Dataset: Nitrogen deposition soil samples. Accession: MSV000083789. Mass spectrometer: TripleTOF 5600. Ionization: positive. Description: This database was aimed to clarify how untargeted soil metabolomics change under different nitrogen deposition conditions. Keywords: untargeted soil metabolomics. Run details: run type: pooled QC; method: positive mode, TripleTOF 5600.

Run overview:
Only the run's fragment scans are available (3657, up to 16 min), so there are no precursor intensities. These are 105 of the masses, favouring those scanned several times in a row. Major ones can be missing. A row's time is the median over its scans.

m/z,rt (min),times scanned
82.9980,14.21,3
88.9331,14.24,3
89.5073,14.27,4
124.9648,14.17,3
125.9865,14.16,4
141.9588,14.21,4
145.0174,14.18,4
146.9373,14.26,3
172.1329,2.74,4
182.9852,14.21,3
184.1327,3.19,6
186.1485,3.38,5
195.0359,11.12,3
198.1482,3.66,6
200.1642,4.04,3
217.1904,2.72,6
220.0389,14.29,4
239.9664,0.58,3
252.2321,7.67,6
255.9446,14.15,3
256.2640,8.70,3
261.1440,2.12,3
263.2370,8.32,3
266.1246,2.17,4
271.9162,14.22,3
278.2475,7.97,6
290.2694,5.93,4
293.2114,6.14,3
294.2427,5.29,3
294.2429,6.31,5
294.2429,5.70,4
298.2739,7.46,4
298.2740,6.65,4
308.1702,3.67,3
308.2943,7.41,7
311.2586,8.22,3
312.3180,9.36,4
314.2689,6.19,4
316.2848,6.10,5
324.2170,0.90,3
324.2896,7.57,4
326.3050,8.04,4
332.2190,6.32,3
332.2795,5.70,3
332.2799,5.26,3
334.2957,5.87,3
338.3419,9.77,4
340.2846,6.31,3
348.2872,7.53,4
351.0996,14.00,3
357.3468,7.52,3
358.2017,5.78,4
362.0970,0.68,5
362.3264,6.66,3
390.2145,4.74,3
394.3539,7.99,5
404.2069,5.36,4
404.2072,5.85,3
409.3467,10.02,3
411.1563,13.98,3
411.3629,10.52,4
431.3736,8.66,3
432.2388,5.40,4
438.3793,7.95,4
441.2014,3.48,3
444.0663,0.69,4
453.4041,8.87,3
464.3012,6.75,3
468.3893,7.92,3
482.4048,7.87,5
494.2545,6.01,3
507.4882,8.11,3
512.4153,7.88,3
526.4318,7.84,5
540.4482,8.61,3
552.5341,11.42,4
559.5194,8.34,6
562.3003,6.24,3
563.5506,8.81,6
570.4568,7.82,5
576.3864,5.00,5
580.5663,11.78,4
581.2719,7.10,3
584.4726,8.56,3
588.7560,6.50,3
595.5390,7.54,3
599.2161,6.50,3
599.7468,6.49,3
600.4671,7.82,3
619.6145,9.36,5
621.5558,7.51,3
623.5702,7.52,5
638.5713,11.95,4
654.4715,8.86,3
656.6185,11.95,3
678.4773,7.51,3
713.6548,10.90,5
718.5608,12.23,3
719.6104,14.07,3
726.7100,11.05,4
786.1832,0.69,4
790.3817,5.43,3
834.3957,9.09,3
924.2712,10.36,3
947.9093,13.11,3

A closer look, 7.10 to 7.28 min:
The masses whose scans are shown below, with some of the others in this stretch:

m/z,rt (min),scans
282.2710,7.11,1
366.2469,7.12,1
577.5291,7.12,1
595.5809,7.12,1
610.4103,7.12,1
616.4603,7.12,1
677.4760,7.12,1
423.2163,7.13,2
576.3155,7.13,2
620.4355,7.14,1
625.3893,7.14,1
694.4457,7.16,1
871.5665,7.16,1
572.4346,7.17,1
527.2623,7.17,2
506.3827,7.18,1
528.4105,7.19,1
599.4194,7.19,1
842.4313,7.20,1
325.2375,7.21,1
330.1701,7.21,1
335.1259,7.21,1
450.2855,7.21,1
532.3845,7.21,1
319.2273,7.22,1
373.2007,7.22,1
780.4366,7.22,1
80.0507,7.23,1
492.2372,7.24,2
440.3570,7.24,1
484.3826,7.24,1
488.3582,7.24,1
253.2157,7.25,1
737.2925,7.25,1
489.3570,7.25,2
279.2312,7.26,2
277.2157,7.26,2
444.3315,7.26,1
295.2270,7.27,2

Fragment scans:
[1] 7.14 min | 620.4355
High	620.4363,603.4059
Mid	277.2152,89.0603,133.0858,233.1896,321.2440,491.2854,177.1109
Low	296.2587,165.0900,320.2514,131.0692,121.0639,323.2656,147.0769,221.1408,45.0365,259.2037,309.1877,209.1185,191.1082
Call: Composition C32H62NO10+; not identified further. Class: Benzene and substituted derivatives.
Peaks: 620.4363 = precursor; 491.2854 = C24H43O10+; 321.2440 = C20H33O3+; 296.2587 = C18H34NO2+; 277.2152 = C18H29O2+; 233.1896 = C16H25O+; 209.1185 = C12H17O3+; 165.0900 = C10H13O2+; 133.0858 = C6H13O3+; 131.0692 = C6H11O3+; 121.0639 = C8H9O+; 89.0603 = C4H9O2+

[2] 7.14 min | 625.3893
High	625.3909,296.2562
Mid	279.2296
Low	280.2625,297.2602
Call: Tentative composition C32H58NaO10+. Another ion of the same compound would help confirm this.

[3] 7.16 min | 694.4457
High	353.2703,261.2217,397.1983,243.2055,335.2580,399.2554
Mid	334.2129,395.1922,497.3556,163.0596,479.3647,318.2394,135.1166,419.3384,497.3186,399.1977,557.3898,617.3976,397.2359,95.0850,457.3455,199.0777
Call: By mass alone: 135.1166 C10H15+, 95.0850 C7H11+.

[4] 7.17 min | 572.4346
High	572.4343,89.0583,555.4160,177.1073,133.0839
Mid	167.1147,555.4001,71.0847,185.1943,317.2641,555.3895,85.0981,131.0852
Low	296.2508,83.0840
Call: Tentative composition C28H62NO10+. A better scan would help confirm this.

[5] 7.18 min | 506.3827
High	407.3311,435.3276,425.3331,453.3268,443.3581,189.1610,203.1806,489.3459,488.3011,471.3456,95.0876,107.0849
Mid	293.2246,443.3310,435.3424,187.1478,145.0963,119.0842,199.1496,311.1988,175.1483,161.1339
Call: Tentative composition C30H52NO5+.

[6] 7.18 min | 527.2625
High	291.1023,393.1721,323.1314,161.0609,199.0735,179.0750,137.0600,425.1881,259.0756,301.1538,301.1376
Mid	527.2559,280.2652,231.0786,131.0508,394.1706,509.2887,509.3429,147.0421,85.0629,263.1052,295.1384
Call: Tentative composition C30H39O8+.

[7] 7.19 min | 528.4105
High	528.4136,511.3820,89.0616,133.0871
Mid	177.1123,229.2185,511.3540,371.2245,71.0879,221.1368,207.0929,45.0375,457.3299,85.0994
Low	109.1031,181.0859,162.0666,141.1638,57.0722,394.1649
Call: Tentatively CCCCCCCCCCOCCOCCOCCOCCOCCOCCOCCOCCO or a related isomer (C26H54O9, [M+NH4]+). Class: Organooxygen compounds. A better scan would help confirm this.
Peaks: 528.4136 = precursor; 511.3820 = C26H55O9+ loss of NH3; 181.0859 = C10H13O3+; 177.1123 = C8H17O4+; 133.0871 = C6H13O3+

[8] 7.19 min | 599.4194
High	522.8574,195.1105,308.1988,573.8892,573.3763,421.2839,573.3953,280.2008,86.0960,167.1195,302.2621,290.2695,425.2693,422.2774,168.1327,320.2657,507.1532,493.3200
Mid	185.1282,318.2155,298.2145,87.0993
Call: By mass alone: 86.0960 C5H12N+.

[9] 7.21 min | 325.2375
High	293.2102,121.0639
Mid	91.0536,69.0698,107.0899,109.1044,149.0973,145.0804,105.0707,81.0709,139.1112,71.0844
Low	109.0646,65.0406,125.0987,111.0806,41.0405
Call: Tentative composition C19H33O4+.
Peaks: 293.2102 = C18H29O3+ loss of CH4O; 149.0973 = C10H13O+; 139.1112 = C9H15O+; 121.0639 = C8H9O+; 109.0646 = C7H9O+; 105.0707 = C8H9+; 91.0536 = C7H7+; 81.0709 = C6H9+; 69.0698 = C5H9+

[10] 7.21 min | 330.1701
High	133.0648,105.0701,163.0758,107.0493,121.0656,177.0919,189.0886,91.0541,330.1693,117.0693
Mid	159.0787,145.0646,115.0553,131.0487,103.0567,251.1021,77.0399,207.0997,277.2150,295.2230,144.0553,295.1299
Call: Tentatively c1cc(OCC2CO2)ccc1Cc1ccc(OCC2CO2)cc1 or a related isomer (C19H20O4, [M+NH4]+).
Structure candidates for C19H20O4 [M+NH4]+, most likely first: c1cc(OCC2CO2)ccc1Cc1ccc(OCC2CO2)cc1: 30%; c1ccc(OCC2CO2)c(Cc2ccccc2OCC2CO2)c1: 12%; c1ccc(OCC2CO2)c(Cc2ccc(OCC3CO3)cc2)c1: 7%; not listed: 51%
Peaks: 330.1693 = precursor; 177.0919 = C11H13O2+; 163.0758 = C10H11O2+; 145.0646 = C10H9O+; 133.0648 = C9H9O+; 131.0487 = C9H7O+; 121.0656 = C8H9O+; 117.0693 = C9H9+; 115.0553 = C9H7+; 107.0493 = C7H7O+; 105.0701 = C8H9+; 91.0541 = C7H7+

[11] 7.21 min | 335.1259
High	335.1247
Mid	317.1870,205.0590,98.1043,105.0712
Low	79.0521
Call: Composition C19H20NaO4+; not identified further. Another ion of the same compound would help confirm this.

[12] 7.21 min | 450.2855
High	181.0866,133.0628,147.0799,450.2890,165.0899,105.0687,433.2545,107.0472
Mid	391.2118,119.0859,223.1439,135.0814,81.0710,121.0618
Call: Tentative composition C25H40NO6+. The call may need more than this one scan.
Peaks: 450.2890 = precursor; 391.2118 = C22H31O6+ loss of C3H9N; 181.0866 = C10H13O3+; 165.0899 = C10H13O2+; 147.0799 = C10H11O+; 135.0814 = C9H11O+; 119.0859 = C9H11+; 81.0710 = C6H9+

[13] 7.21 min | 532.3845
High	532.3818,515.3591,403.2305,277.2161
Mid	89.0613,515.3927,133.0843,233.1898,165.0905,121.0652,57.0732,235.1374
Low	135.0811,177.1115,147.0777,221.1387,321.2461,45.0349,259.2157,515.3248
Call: Likely CC(C)(C)CC(C)(C)c1ccc(OCCOCCOCCOCCOCCOCCOCCO)cc1 (C28H50O8, [M+NH4]+). Class: Benzene and substituted derivatives.
Structure candidates for C28H50O8 [M+NH4]+, most likely first: CC(C)(C)CC(C)(C)c1ccc(OCCOCCOCCOCCOCCOCCOCCO)cc1: 74%; CCCCCC(C)(C)c1ccc(OCCOCCOCCOCCOCCOCCOCCO)cc1: 4%; not listed: 22%
Peaks: 532.3818 = precursor; 515.3591 = C28H51O8+ loss of NH3; 403.2305 = C20H35O8+; 277.2161 = C18H29O2+; 233.1898 = C16H25O+; 165.0905 = C10H13O2+; 135.0811 = C9H11O+; 121.0652 = C8H9O+

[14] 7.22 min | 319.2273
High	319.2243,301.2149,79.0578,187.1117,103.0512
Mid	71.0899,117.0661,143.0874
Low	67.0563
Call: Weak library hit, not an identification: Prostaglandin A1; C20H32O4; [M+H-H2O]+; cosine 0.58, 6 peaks. Formula candidates: C20H31O3+ 0.96. If right, neutral C20H30O3, [M+H]+. If C20H31O3+: assigned product ions: 301.2149 C20H29O2+, 187.1117 C13H15O+.

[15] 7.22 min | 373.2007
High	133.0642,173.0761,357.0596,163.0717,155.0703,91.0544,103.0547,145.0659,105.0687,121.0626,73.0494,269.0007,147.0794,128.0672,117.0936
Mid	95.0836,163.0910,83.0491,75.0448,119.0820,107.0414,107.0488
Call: Likely formula C22H28O5 ([M+H]+, ion C22H29O5+).

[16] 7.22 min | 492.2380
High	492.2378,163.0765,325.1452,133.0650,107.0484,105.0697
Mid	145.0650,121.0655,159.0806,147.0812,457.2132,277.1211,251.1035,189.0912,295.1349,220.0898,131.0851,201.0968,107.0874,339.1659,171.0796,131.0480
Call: Likely formula C29H30O6 ([M+NH4]+, ion C29H34NO6+).
Structure candidates for C29H30O6 [M+NH4]+, most likely first: c1ccc(OCC2CO2)c(Cc2cccc(Cc3ccccc3OCC3CO3)c2OCC2CO2)c1: 9%; CC(c1ccc(OCC2CO2)cc1)(c1ccc(OCC2CO2)cc1)c1ccc(OCC2CO2)cc1: 6%; c1cc(OCC2CO2)ccc1Cc1ccc(Cc2ccc(OCC3CO3)cc2)c(OCC2CO2)c1: 4%; not listed: 81%
Peaks: 492.2378 = precursor; 339.1659 = C17H25NO6+•; 325.1452 = C20H21O4+; 295.1349 = C19H19O3+; 277.1211 = C19H17O2+; 220.0898 = C16H12O+•; 189.0912 = C12H13O2+; 171.0796 = C12H11O+; 163.0765 = C10H11O2+; 159.0806 = C11H11O+; 147.0812 = C10H11O+; 145.0650 = C10H9O+; 133.0650 = C9H9O+; 131.0851 = C10H11+; 121.0655 = C8H9O+; 107.0484 = C7H7O+; 105.0697 = C8H9+

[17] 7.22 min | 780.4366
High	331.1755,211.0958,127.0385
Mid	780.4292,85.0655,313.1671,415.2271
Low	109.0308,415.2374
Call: Likely formula C37H62O16 ([M+NH4]+, ion C37H66NO16+). Class: Saccharolipids.
Structure candidates for C37H62O16 [M+NH4]+, most likely first: CC(C)CC(=O)OC1C(CO)OC(OC2(CO)OC(CO)C(OC(=O)CC(C)C)C2OC(=O)CC(C)C)C(OC(=O)CC(C)C)C1OC(=O)CC(C)C: 28%; CC(C)CC(=O)OCC1OC(COC(=O)CC(C)C)(OC2OC(CO)C(OC(=O)CC(C)C)C(OC(=O)CC(C)C)C2OC(=O)CC(C)C)C(O)C1O: 9%; CC(C)CC(=O)OCC1OC(CO)(OC2OC(CO)C(OC(=O)CC(C)C)C(O)C2OC(=O)CC(C)C)C(OC(=O)CC(C)C)C1OC(=O)CC(C)C: 5%; CC(C)CC(=O)OCC1OC(OC2(CO)OC(COC(=O)CC(C)C)C(OC(=O)CC(C)C)C2OC(=O)CC(C)C)C(OC(=O)CC(C)C)C(O)C1O: 4%; not listed: 54%
Peaks: 780.4292 = precursor; 415.2271 = C28H31O3+; 331.1755 = C16H27O7+; 313.1671 = C19H23NO3+•; 211.0958 = C11H15O4+; 127.0385 = C6H7O3+; 85.0655 = C5H9O+

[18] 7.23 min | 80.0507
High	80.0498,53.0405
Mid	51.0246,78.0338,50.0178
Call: Composition C5H6N+; not identified further.

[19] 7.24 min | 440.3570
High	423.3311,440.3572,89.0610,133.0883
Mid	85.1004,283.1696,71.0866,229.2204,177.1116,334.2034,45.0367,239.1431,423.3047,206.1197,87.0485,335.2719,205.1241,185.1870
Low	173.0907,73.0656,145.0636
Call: Tentative composition C22H50NO7+. Class: Organooxygen compounds. A better scan would help confirm this.
Peaks: 440.3572 = precursor; 423.3311 = C22H47O7+ loss of NH3; 177.1116 = C8H17O4+; 85.1004 = C6H13+; 73.0656 = C4H9O+; 71.0866 = C5H11+

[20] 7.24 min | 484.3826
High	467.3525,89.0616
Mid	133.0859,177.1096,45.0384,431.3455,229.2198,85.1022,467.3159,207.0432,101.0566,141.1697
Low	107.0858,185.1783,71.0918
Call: Composition C24H54NO8+; not identified further. A better scan would help confirm this.

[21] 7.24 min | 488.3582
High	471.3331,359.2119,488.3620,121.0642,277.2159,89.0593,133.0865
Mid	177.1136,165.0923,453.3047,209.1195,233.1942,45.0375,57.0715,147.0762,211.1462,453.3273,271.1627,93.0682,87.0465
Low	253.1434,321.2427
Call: Composition C26H50NO7+; not identified further. A better scan would help confirm this.
Peaks: 488.3620 = precursor; 471.3331 = C26H47O7+ loss of NH3; 253.1434 = C14H21O4+; 209.1195 = C15H15N+•; 165.0923 = C10H13O2+; 121.0642 = C8H9O+

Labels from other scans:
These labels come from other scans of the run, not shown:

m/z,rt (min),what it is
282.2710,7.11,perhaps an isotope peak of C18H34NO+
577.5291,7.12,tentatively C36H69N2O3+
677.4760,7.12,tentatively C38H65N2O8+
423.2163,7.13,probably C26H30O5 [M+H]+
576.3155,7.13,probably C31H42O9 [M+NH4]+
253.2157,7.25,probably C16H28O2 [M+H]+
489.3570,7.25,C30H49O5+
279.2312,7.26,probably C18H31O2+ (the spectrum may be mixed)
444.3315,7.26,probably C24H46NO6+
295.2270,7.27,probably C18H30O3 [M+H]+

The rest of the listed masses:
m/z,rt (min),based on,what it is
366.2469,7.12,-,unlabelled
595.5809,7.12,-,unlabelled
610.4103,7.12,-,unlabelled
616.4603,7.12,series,"likely a PEG-type polymer or detergent, one of a series with steps of C2H4O"
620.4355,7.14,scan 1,C32H62NO10+
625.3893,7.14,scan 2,tentatively C32H58NaO10+
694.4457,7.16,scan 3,unlabelled
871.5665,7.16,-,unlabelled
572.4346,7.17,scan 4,"tentatively C28H62NO10+, in a PEG-type series, so probably a contaminant"
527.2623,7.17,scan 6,tentatively C30H39O8+
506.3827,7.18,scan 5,tentatively C30H52NO5+
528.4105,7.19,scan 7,"tentatively CCCCCCCCCCOCCOCCOCCOCCOCCOCCOCCOCCO or an isomer, C26H54O9 [M+NH4]+, usually a lab contaminant"
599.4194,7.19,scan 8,unlabelled
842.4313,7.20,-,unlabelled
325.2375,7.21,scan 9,tentatively C19H33O4+
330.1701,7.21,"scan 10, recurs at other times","tentatively c1cc(OCC2CO2)ccc1Cc1ccc(OCC2CO2)cc1 or an isomer, C19H20O4 [M+NH4]+, usually a lab contaminant (perhaps background, or a peak's tail)"
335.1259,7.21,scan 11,probably C19H20NaO4+
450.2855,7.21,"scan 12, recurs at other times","tentatively C25H40NO6+ (perhaps background, or a peak's tail)"
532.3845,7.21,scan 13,"likely CC(C)(C)CC(C)(C)c1ccc(OCCOCCOCCOCCOCCOCCOCCO)cc1, C28H50O8 [M+NH4]+, usually a lab contaminant"
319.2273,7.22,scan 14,unlabelled
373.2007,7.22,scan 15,probably C22H28O5 [M+H]+
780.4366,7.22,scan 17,probably C37H62O16 [M+NH4]+
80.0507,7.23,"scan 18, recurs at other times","probably C5H6N+ (perhaps background, or a peak's tail)"
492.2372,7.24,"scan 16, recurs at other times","probably C29H30O6 [M+NH4]+ (perhaps background, or a peak's tail)"
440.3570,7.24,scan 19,"tentatively C22H50NO7+, in a PEG-type series, so probably a contaminant"
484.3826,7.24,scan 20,"probably C24H54NO8+, in a PEG-type series, so probably a contaminant"
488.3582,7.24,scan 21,probably C26H50NO7+
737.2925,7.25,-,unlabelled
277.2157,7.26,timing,probably [M+H-H2O]+ of the molecule that gives 295.2270 (C18H30O3)

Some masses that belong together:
- At 7.27 min, 2 masses probably come from one molecule, C18H30O3: 295.2270 [M+H]+ and 277.2157 [M+H-H2O]+.